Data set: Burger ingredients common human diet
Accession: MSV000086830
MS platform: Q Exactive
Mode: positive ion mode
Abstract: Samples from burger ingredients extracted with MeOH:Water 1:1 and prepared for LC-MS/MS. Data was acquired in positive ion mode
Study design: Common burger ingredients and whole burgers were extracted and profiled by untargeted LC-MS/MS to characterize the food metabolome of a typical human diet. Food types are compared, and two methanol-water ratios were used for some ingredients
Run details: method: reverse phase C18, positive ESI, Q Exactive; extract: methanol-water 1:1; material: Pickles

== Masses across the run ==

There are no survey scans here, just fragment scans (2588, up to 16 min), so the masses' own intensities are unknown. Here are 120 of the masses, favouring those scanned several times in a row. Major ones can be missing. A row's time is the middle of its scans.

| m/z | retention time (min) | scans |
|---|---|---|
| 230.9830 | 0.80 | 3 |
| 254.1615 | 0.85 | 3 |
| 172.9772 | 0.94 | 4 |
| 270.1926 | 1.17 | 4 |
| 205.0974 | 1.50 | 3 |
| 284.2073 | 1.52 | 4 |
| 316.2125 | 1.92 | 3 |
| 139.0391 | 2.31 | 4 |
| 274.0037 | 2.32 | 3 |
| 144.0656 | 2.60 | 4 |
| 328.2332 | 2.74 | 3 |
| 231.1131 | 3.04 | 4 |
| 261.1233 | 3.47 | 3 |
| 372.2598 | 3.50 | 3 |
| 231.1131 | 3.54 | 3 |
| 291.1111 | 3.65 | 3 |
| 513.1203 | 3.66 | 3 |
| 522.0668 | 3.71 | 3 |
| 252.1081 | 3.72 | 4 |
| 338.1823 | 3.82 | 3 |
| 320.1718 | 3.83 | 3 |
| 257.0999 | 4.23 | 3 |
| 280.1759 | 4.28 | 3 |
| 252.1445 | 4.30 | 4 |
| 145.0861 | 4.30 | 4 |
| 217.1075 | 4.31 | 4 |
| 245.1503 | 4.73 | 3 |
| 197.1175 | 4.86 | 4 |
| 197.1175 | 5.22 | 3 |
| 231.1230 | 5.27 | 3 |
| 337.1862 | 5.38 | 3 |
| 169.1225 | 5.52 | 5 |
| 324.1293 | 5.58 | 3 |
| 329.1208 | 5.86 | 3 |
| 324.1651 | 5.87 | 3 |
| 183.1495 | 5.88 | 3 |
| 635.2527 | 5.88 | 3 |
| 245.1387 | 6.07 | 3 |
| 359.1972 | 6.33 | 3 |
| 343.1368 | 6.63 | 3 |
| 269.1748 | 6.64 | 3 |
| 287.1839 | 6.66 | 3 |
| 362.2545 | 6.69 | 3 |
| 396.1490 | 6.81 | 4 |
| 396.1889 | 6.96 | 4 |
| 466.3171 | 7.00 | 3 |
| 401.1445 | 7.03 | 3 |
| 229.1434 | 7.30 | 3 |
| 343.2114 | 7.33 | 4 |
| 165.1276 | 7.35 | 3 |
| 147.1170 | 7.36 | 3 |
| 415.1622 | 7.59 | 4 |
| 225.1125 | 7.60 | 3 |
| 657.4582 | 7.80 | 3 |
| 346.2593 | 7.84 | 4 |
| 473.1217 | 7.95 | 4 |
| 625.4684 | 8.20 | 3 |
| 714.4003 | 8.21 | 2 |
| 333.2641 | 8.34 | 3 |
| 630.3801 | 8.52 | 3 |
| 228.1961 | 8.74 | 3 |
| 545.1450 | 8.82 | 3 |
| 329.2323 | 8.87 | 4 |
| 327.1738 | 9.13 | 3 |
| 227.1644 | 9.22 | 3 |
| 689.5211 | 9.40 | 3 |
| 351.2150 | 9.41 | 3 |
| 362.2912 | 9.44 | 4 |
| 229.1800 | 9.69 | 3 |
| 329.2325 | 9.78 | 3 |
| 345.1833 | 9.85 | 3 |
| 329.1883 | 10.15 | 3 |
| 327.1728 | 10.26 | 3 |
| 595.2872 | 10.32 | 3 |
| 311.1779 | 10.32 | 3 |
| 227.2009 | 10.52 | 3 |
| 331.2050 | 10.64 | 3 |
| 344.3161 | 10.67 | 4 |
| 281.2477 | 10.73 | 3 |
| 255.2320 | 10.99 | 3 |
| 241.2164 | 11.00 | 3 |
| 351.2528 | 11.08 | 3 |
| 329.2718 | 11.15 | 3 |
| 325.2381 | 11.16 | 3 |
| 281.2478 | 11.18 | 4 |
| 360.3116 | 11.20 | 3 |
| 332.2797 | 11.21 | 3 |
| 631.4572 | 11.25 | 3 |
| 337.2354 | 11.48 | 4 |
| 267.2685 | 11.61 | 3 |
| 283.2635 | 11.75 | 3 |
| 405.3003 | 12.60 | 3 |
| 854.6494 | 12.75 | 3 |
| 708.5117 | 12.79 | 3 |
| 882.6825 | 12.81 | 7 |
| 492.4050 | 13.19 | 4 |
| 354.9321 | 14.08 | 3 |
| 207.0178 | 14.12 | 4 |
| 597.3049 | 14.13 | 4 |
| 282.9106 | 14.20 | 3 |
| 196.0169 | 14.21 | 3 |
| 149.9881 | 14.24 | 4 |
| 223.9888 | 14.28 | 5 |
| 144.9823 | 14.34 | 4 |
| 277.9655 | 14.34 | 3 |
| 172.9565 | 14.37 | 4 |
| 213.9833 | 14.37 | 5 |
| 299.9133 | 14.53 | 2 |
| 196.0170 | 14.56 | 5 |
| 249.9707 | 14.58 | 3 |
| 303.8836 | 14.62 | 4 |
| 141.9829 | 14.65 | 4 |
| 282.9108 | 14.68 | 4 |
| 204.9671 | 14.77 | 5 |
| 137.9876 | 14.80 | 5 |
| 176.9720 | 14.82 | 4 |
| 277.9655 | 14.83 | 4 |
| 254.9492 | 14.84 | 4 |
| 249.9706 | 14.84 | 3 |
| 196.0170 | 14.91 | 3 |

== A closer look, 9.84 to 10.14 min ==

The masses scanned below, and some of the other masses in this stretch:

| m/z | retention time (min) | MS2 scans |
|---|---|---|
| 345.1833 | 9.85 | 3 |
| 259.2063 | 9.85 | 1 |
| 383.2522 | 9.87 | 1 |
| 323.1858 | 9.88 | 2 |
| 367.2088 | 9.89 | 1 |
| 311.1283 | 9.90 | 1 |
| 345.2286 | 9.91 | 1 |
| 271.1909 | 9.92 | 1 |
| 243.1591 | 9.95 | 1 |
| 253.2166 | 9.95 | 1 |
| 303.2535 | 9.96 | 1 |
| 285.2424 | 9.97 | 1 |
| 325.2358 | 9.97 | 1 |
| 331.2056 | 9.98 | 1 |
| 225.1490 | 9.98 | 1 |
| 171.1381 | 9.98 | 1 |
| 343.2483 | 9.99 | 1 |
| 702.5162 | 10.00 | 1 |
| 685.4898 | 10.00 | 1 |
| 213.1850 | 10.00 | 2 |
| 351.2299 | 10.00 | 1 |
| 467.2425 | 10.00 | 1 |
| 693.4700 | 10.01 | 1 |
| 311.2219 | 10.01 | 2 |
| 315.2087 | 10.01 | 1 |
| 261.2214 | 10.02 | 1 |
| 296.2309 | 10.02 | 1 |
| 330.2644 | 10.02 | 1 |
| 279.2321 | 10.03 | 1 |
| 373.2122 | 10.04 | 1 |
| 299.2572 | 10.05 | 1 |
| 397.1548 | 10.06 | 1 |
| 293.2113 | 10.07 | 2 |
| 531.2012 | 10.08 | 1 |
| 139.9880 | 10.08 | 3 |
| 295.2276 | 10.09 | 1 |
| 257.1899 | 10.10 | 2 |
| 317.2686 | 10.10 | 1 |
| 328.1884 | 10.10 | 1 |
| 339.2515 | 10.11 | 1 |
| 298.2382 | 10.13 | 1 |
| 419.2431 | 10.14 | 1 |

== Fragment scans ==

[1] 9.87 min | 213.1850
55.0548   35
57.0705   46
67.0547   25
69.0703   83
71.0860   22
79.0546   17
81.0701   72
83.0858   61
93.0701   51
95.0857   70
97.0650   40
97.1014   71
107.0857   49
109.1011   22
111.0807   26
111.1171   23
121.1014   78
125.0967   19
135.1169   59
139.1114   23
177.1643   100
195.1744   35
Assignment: Composition C13H25O2+; not identified further.
Peaks:
- 195.1744: C13H23O+ loss of H2O
- 177.1643: C13H21+ loss of 2 H2O
- 139.1114: C9H15O+ loss of C4H10O
- 125.0967: C8H13O+ loss of C5H12O
- 111.1171: C8H15+
- 111.0807: C7H11O+
- 109.1011: C8H13+
- 107.0857: C8H11+
- 97.1014: C7H13+
- 97.0650: C6H9O+
- 95.0857: C7H11+
- 93.0701: C7H9+
- 83.0858: C6H11+
- 81.0701: C6H9+
- 79.0546: C6H7+
- 71.0860: C5H11+
- 69.0703: C5H9+
- 67.0547: C5H7+
- 57.0705: C4H9+
- 55.0548: C4H7+
Structure candidates, most likely first:
- 13-Hydroxytridecanoic acid, O=C(O)CCCCCCCCCCCCO as [M+H-H2O]+: 4%
- delta-Tridecalactone, CCCCCCCCC1CCCC(=O)O1 as [M+H]+: 4%
- 8-hydroxytridecanoic acid, CCCCCC(O)CCCCCCC(=O)O as [M+H-H2O]+: 3%
- none of these: 89%

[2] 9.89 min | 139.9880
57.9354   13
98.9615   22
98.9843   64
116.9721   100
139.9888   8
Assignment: Reads as inorganic or metal-containing ion.

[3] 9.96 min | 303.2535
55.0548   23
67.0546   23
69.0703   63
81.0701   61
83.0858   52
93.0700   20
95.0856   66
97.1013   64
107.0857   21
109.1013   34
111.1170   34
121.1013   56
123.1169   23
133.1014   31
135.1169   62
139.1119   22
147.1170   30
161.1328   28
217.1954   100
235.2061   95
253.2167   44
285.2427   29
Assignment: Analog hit: Nephrosteranic acid | CCCCCCCCCCCC1OC(=O)C(C)C1C(=O)O | [M+H]+ | delta +4.0313 | +H4. So [M+H]+ of C17H34O4. The formula is firmer than the structure.
Peaks:
- 285.2427: C17H33O3+ loss of H2O
- 235.2061: C16H27O+
- 217.1954: C16H25+
- 161.1328: C12H17+
- 147.1170: C11H15+
- 123.1169: C9H15+
- 111.1170: C8H15+
- 109.1013: C8H13+
- 107.0857: C8H11+
- 97.1013: C7H13+
- 95.0856: C7H11+
- 93.0700: C7H9+
- 83.0858: C6H11+
- 81.0701: C6H9+
- 69.0703: C5H9+
- 67.0546: C5H7+
- 55.0548: C4H7+

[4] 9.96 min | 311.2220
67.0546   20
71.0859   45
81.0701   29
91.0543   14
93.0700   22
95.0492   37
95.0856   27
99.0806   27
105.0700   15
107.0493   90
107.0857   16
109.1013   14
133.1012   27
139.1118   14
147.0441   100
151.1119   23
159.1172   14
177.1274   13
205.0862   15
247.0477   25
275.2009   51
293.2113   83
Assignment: Composition C18H31O4+; not identified further.
Peaks:
- 293.2113: C18H29O3+ loss of H2O
- 275.2009: C18H27O2+ loss of 2 H2O
- 177.1274: C12H17O+
- 159.1172: C12H15+
- 151.1119: C10H15O+
- 147.0441: C9H7O2+
- 139.1118: C9H15O+
- 109.1013: C8H13+
- 107.0857: C8H11+
- 107.0493: C7H7O+
- 105.0700: C8H9+
- 99.0806: C6H11O+
- 95.0856: C7H11+
- 95.0492: C6H7O+
- 93.0700: C7H9+
- 91.0543: C7H7+
- 81.0701: C6H9+
- 71.0859: C5H11+
- 67.0546: C5H7+

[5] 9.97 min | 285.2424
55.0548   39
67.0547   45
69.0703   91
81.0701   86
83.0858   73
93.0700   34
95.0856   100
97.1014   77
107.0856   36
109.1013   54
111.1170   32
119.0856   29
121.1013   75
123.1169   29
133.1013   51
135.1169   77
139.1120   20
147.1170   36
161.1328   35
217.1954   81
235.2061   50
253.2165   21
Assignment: Comes out with scan 3, and the two masses fit one molecule, C17H34O4, as [M+H]+ there and [M+H-H2O]+ here. That would make the ion C17H33O3+.
Peaks:
- 235.2061: C16H27O+
- 217.1954: C16H25+
- 147.1170: C11H15+
- 139.1120: C9H15O+
- 123.1169: C9H15+
- 119.0856: C9H11+
- 111.1170: C8H15+
- 109.1013: C8H13+
- 107.0856: C8H11+
- 97.1014: C7H13+
- 95.0856: C7H11+
- 93.0700: C7H9+
- 83.0858: C6H11+
- 81.0701: C6H9+
- 69.0703: C5H9+
- 67.0547: C5H7+
- 55.0548: C4H7+

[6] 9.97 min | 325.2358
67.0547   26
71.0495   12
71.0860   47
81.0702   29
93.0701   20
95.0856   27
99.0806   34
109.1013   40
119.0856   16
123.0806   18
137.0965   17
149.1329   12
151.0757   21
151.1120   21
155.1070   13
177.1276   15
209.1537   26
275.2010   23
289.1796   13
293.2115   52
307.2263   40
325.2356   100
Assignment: Comes out with scan 3, and the two masses fit one molecule, C17H34O4, as [M+H]+ there and [M+Na]+ here. Going by this scan only: Mass differences fit H2O to 307.2263. By mass alone: 155.1070 C9H15O2+, 151.1120 C10H15O+, 149.1329 C11H17+, 137.0965 C9H13O+, 123.0806 C8H11O+, 119.0856 C9H11+, 109.1013 C8H13+, 99.0806 C6H11O+, 95.0856 C7H11+, 93.0701 C7H9+, 81.0702 C6H9+, 71.0860 C5H11+, 71.0495 C4H7O+, 67.0547 C5H7+.

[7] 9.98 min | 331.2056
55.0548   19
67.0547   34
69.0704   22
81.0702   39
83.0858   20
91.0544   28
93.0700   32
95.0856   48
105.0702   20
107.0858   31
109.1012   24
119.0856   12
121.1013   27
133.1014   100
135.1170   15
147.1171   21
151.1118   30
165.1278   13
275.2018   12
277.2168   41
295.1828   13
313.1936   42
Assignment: By mass alone: 165.1278 C11H17O+, 151.1118 C10H15O+, 147.1171 C11H15+, 119.0856 C9H11+, 109.1012 C8H13+, 107.0858 C8H11+, 105.0702 C8H9+, 95.0856 C7H11+, 93.0700 C7H9+, 91.0544 C7H7+, 83.0858 C6H11+, 81.0702 C6H9+, 69.0704 C5H9+, 67.0547 C5H7+, 55.0548 C4H7+.

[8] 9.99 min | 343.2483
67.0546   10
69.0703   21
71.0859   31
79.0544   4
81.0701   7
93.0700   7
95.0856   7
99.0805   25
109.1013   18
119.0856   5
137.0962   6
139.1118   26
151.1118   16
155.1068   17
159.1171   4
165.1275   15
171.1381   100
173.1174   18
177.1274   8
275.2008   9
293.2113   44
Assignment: Tentatively the lipid FA 18:2;O3 methyl ester (C19H34O5, [M+H]+).
Peaks:
- 293.2113: C18H29O3+
- 275.2008: C18H27O2+
- 177.1274: C12H17O+
- 173.1174: C9H17O3+
- 171.1381: C10H19O2+
- 165.1275: C11H17O+
- 159.1171: C12H15+
- 155.1068: C9H15O2+
- 151.1118: C10H15O+
- 139.1118: C9H15O+
- 137.0962: C9H13O+
- 119.0856: C9H11+
- 109.1013: C8H13+
- 99.0805: C6H11O+
- 95.0856: C7H11+
- 93.0700: C7H9+
- 81.0701: C6H9+
- 79.0544: C6H7+
- 71.0859: C5H11+
- 69.0703: C5H9+
- 67.0546: C5H7+

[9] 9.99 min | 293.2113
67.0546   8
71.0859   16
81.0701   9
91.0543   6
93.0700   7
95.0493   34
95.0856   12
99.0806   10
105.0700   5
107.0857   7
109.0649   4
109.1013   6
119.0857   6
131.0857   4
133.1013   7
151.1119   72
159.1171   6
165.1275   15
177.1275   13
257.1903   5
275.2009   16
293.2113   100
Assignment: Composition C18H29O3+; not identified further. May be an in-source fragment.
Peaks:
- 293.2113: C18H29O3+ precursor
- 275.2009: C18H27O2+ loss of H2O
- 257.1903: C18H25O+ loss of 2 H2O
- 177.1275: C12H17O+
- 165.1275: C11H17O+
- 159.1171: C12H15+
- 151.1119: C10H15O+
- 131.0857: C10H11+
- 119.0857: C9H11+
- 109.1013: C8H13+
- 109.0649: C7H9O+
- 107.0857: C8H11+
- 105.0700: C8H9+
- 99.0806: C6H11O+
- 95.0856: C7H11+
- 95.0493: C6H7O+
- 93.0700: C7H9+
- 91.0543: C7H7+
- 81.0701: C6H9+
- 71.0859: C5H11+
- 67.0546: C5H7+

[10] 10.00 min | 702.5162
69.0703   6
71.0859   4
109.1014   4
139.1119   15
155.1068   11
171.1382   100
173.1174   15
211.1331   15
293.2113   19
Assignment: Comes out with scan 8, and together they fit one molecule, C19H34O5, as [M+H]+ there and [2M+NH4]+ here. Tentatively the lipid FA 18:2;O3 methyl ester (C19H34O5, [2M+NH4]+). Another ion of the same compound would help confirm this.
Peaks:
- 293.2113: C18H29O3+
- 211.1331: C12H19O3+
- 173.1174: C9H17O3+
- 171.1382: C10H19O2+
- 155.1068: C9H15O2+
- 139.1119: C9H15O+
- 109.1014: C8H13+
- 71.0859: C5H11+
- 69.0703: C5H9+

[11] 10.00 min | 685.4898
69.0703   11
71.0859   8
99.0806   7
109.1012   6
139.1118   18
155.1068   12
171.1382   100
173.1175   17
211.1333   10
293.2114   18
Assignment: Elutes with scan 8, and together they fit one molecule, C19H34O5, as [M+H]+ there and [2M+H]+ here. The ion is then C38H69O10+.
Peaks:
- 293.2114: C18H29O3+
- 211.1333: C12H19O3+
- 173.1175: C9H17O3+
- 171.1382: C10H19O2+
- 155.1068: C9H15O2+
- 139.1118: C9H15O+
- 109.1012: C8H13+
- 99.0806: C6H11O+
- 71.0859: C5H11+
- 69.0703: C5H9+

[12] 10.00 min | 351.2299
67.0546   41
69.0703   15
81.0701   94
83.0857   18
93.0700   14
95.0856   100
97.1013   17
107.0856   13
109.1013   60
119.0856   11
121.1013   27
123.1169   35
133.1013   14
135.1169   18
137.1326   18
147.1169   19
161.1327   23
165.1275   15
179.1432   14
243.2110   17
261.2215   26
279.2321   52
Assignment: By mass alone: 165.1275 C11H17O+, 161.1327 C12H17+, 147.1169 C11H15+, 137.1326 C10H17+, 123.1169 C9H15+, 119.0856 C9H11+, 109.1013 C8H13+, 107.0856 C8H11+, 97.1013 C7H13+, 95.0856 C7H11+, 93.0700 C7H9+, 83.0857 C6H11+, 81.0701 C6H9+, 69.0703 C5H9+, 67.0546 C5H7+. Candidate ion formulas, none certain: C17H36O5P+, score 0.11; C22H32NaO2+, score 0.09.

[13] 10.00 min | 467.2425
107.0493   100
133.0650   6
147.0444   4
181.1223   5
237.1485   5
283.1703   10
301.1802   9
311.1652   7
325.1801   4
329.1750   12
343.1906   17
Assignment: Candidate ion formulas, none certain: C28H35O6+, score 0.88. If C28H35O6+: fragment formulas: 343.1906 C21H27O4+, 329.1750 C20H25O4+, 325.1801 C21H25O3+, 311.1652 C20H23O3+, 301.1802 C19H25O3+, 283.1703 C19H23O2+, 237.1485 C14H21O3+, 181.1223 C11H17O2+, 147.0444 C9H7O2+, 133.0650 C9H9O+, 107.0493 C7H7O+.

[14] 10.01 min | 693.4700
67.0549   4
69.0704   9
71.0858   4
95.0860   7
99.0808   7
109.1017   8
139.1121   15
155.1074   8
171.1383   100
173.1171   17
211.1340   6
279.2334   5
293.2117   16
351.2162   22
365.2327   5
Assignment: By mass alone: 171.1383 C10H19O2+, 155.1074 C9H15O2+, 139.1121 C9H15O+, 109.1017 C8H13+, 99.0808 C6H11O+, 95.0860 C7H11+, 69.0704 C5H9+.

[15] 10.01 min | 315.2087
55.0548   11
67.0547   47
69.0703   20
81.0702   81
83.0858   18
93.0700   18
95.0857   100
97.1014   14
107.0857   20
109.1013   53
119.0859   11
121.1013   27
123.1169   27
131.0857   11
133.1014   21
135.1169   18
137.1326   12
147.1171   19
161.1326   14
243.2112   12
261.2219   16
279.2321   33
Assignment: Mass differences fit HCl to 279.2321. By mass alone: 161.1326 C12H17+, 147.1171 C11H15+, 137.1326 C10H17+, 131.0857 C10H11+, 123.1169 C9H15+, 119.0859 C9H11+, 109.1013 C8H13+, 107.0857 C8H11+, 97.1014 C7H13+, 95.0857 C7H11+, 93.0700 C7H9+, 83.0858 C6H11+, 81.0702 C6H9+, 69.0703 C5H9+, 67.0547 C5H7+, 55.0548 C4H7+.

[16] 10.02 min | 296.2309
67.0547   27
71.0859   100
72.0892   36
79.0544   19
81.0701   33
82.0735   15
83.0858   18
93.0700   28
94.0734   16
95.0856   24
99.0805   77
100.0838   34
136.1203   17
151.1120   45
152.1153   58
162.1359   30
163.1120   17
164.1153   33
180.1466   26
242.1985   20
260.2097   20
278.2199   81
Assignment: Tentatively the lipid FA 18:3;O (C18H30O3, [M+H]+). The selected precursor is its M+1 isotope peak.

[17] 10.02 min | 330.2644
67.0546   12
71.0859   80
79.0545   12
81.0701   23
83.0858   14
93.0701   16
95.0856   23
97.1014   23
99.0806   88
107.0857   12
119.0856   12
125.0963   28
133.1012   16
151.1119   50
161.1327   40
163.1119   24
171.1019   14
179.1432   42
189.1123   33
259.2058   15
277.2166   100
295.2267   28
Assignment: Composition C18H36NO4+; not identified further.
Peaks:
- 295.2267: C18H31O3+ loss of H2O + NH3
- 277.2166: C18H29O2+ loss of 2 H2O + NH3
- 259.2058: C18H27O+
- 189.1123: C9H17O4+
- 179.1432: C12H19O+
- 171.1019: C9H15O3+
- 163.1119: C11H15O+
- 161.1327: C12H17+
- 151.1119: C10H15O+
- 125.0963: C8H13O+
- 119.0856: C9H11+
- 107.0857: C8H11+
- 99.0806: C6H11O+
- 97.1014: C7H13+
- 95.0856: C7H11+
- 93.0701: C7H9+
- 83.0858: C6H11+
- 81.0701: C6H9+
- 79.0545: C6H7+
- 71.0859: C5H11+
- 67.0546: C5H7+

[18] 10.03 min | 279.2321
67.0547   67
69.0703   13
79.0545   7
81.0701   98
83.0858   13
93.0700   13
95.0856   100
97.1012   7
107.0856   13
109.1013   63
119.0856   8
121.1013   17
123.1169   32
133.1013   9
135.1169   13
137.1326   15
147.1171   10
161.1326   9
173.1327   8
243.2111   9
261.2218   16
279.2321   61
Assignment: Composition C18H31O2+; not identified further. Likely class: Fatty Acyls.
Peaks:
- 279.2321: C18H31O2+ precursor
- 261.2218: C18H29O+ loss of H2O
- 243.2111: C18H27+ loss of 2 H2O
- 161.1326: C12H17+
- 147.1171: C11H15+
- 137.1326: C10H17+
- 123.1169: C9H15+
- 119.0856: C9H11+
- 109.1013: C8H13+
- 107.0856: C8H11+
- 97.1012: C7H13+
- 95.0856: C7H11+
- 93.0700: C7H9+
- 83.0858: C6H11+
- 81.0701: C6H9+
- 79.0545: C6H7+
- 69.0703: C5H9+
- 67.0547: C5H7+

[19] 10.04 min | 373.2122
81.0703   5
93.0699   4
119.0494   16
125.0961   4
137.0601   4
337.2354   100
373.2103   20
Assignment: Mass differences fit HCl to 337.2354. By mass alone: 81.0703 C6H9+.

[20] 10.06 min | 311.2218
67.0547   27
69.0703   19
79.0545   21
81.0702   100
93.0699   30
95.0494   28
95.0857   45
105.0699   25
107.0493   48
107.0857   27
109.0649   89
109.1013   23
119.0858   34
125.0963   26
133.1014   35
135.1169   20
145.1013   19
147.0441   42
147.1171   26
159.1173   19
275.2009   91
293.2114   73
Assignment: Composition C18H31O4+; not identified further.
Peaks:
- 293.2114: C18H29O3+ loss of H2O
- 275.2009: C18H27O2+ loss of 2 H2O
- 159.1173: C12H15+
- 147.1171: C11H15+
- 147.0441: C9H7O2+
- 145.1013: C11H13+
- 125.0963: C8H13O+
- 119.0858: C9H11+
- 109.1013: C8H13+
- 109.0649: C7H9O+
- 107.0857: C8H11+
- 107.0493: C7H7O+
- 105.0699: C8H9+
- 95.0857: C7H11+
- 95.0494: C6H7O+
- 93.0699: C7H9+
- 81.0702: C6H9+
- 79.0545: C6H7+
- 69.0703: C5H9+
- 67.0547: C5H7+

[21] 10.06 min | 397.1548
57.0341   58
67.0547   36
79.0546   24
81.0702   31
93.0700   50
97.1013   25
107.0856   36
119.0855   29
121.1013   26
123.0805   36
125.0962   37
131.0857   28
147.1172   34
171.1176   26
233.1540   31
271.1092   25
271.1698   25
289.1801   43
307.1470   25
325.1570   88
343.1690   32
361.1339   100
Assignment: Mass differences fit 2 H2O to 361.1339. By mass alone: 171.1176 C13H15+, 147.1172 C11H15+, 131.0857 C10H11+, 125.0962 C8H13O+, 123.0805 C8H11O+, 119.0855 C9H11+, 107.0856 C8H11+, 97.1013 C7H13+, 93.0700 C7H9+, 81.0702 C6H9+, 79.0546 C6H7+, 67.0547 C5H7+, 57.0341 C3H5O+.

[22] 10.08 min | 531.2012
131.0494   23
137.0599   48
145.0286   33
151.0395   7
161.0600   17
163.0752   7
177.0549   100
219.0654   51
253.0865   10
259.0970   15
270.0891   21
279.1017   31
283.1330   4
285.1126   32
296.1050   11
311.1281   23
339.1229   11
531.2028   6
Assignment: Candidate ion formulas, none certain: C31H31O8+, score 0.68; C23H35N2O10S+, score 0.13. If C31H31O8+: fragment formulas: 339.1229 C20H19O5+, 311.1281 C19H19O4+, 285.1126 C17H17O4+, 283.1330 C18H19O3+, 279.1017 C18H15O3+, 259.0970 C15H15O4+, 253.0865 C16H13O3+, 219.0654 C12H11O4+, 177.0549 C10H9O3+, 163.0752 C10H11O2+, 161.0600 C10H9O2+, 151.0395 C8H7O3+, 145.0286 C9H5O2+, 137.0599 C8H9O2+, 131.0494 C9H7O+.

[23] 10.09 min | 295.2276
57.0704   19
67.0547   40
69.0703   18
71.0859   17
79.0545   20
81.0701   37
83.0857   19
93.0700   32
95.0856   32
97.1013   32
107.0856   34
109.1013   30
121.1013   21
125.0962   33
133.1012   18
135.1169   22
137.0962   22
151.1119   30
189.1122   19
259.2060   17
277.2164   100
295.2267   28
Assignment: Composition C18H31O3+; not identified further. May be an in-source fragment.
Peaks:
- 295.2267: C18H31O3+ precursor
- 277.2164: C18H29O2+ loss of H2O
- 259.2060: C18H27O+ loss of 2 H2O
- 151.1119: C10H15O+
- 137.0962: C9H13O+
- 125.0962: C8H13O+
- 109.1013: C8H13+
- 107.0856: C8H11+
- 97.1013: C7H13+
- 95.0856: C7H11+
- 93.0700: C7H9+
- 83.0857: C6H11+
- 81.0701: C6H9+
- 79.0545: C6H7+
- 71.0859: C5H11+
- 69.0703: C5H9+
- 67.0547: C5H7+
- 57.0704: C4H9+

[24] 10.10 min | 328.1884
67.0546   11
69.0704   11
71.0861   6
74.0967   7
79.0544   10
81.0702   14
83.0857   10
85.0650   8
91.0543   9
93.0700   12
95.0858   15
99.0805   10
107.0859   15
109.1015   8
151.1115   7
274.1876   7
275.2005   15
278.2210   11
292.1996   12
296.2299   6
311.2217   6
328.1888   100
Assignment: Tentative composition C18H27NNaO3+.
Peaks:
- 328.1888: C18H27NNaO3+ precursor
- 275.2005: C18H27O2+ loss of NNaO
- 151.1115: C10H15O+
- 109.1015: C8H13+
- 107.0859: C8H11+
- 99.0805: C6H11O+
- 95.0858: C7H11+
- 93.0700: C7H9+
- 91.0543: C7H7+
- 85.0650: C5H9O+
- 83.0857: C6H11+
- 81.0702: C6H9+
- 79.0544: C6H7+
- 74.0967: C4H12N+
- 71.0861: C5H11+
- 69.0704: C5H9+
- 67.0546: C5H7+

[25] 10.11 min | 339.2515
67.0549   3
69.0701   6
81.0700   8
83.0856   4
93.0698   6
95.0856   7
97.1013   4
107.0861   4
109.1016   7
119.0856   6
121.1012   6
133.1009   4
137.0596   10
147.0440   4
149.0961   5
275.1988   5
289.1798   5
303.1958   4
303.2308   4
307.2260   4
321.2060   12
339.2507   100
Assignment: Likely formula C18H36O4 ([M+Na]+, ion C18H36NaO4+). Likely class: Fatty Acyls. Another ion of the same compound would help confirm this.
Peaks:
- 339.2507: C18H36NaO4+ precursor
- 307.2260: C17H32NaO3+ loss of CH4O
- 149.0961: C10H13O+
- 119.0856: C9H11+
- 109.1016: C8H13+
- 107.0861: C8H11+
- 97.1013: C7H13+
- 95.0856: C7H11+
- 93.0698: C7H9+
- 83.0856: C6H11+
- 81.0700: C6H9+
- 69.0701: C5H9+
- 67.0549: C5H7+

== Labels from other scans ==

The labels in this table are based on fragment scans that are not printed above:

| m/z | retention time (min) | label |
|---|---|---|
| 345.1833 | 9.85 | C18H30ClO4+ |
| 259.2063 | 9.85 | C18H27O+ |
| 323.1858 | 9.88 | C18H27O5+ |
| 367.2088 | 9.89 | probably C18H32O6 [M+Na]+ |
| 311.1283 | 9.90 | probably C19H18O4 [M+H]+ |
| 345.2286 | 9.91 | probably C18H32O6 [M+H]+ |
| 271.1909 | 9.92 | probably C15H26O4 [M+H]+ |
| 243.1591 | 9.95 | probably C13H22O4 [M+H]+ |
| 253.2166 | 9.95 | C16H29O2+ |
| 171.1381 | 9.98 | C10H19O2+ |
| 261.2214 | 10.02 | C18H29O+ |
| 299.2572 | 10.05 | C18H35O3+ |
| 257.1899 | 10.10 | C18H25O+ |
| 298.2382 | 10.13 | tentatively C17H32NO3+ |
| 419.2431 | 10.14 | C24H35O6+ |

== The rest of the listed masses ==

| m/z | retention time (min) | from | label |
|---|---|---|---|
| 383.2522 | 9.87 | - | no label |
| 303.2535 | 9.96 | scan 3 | probably C17H34O4 [M+H]+ |
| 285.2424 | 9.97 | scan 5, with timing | probably [M+H-H2O]+ of the molecule that gives 303.2535 (C17H34O4) |
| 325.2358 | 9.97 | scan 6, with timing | probably [M+Na]+ of the molecule that gives 303.2535 (C17H34O4) |
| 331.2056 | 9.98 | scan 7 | no label |
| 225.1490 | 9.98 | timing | probably [M+H-H2O]+ of the molecule that gives 243.1591 (C13H22O4) |
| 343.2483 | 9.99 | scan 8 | tentatively FA 18:2;O3 methyl ester, C19H34O5 [M+H]+ |
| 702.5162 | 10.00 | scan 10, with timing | probably [2M+NH4]+ of the molecule that gives 343.2483 (tentatively FA 18:2;O3 methyl ester) |
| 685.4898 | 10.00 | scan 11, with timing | probably [2M+H]+ of the molecule that gives 343.2483 (tentatively FA 18:2;O3 methyl ester) |
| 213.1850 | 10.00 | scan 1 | C13H25O2+ |
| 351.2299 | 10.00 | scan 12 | no label |
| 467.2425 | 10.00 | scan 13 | no label |
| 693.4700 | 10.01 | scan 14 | no label |
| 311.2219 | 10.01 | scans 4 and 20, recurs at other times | C18H31O4+ (perhaps background, or a peak's tail) |
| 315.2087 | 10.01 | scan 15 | no label |
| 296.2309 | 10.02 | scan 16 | perhaps an isotope peak of C18H31O3+ |
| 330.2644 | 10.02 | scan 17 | C18H36NO4+ |
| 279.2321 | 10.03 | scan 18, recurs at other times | C18H31O2+ (perhaps background, or a peak's tail) |
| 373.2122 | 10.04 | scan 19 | no label |
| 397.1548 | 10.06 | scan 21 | no label |
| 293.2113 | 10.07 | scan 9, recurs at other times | C18H29O3+ (perhaps background, or a peak's tail) |
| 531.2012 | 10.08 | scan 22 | no label |
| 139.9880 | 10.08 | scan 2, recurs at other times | probably an inorganic or metal-containing ion (perhaps background, or a peak's tail) |
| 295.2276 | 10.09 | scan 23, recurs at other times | C18H31O3+ (perhaps background, or a peak's tail) |
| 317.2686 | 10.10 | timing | probably [M+H]+ of the molecule that gives 339.2515 (C18H36O4) |
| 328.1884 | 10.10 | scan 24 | tentatively C18H27NNaO3+ |
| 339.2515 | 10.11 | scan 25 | probably C18H36O4 [M+Na]+ |

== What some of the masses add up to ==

- At 9.95 min, 2 masses probably come from one molecule, C13H22O4: 243.1591 [M+H]+ and 225.1490 [M+H-H2O]+.
- At 9.96 min, 3 masses probably come from one molecule, C17H34O4: 303.2535 [M+H]+, 325.2358 [M+Na]+ and 285.2424 [M+H-H2O]+.
- At 9.99 min, 3 masses probably come from one molecule, tentatively FA 18:2;O3 methyl ester (C19H34O5): 343.2483 [M+H]+, 685.4898 [2M+H]+ and 702.5162 [2M+NH4]+.
- At 10.11 min, 2 masses probably come from one molecule, C18H36O4: 339.2515 [M+Na]+ and 317.2686 [M+H]+.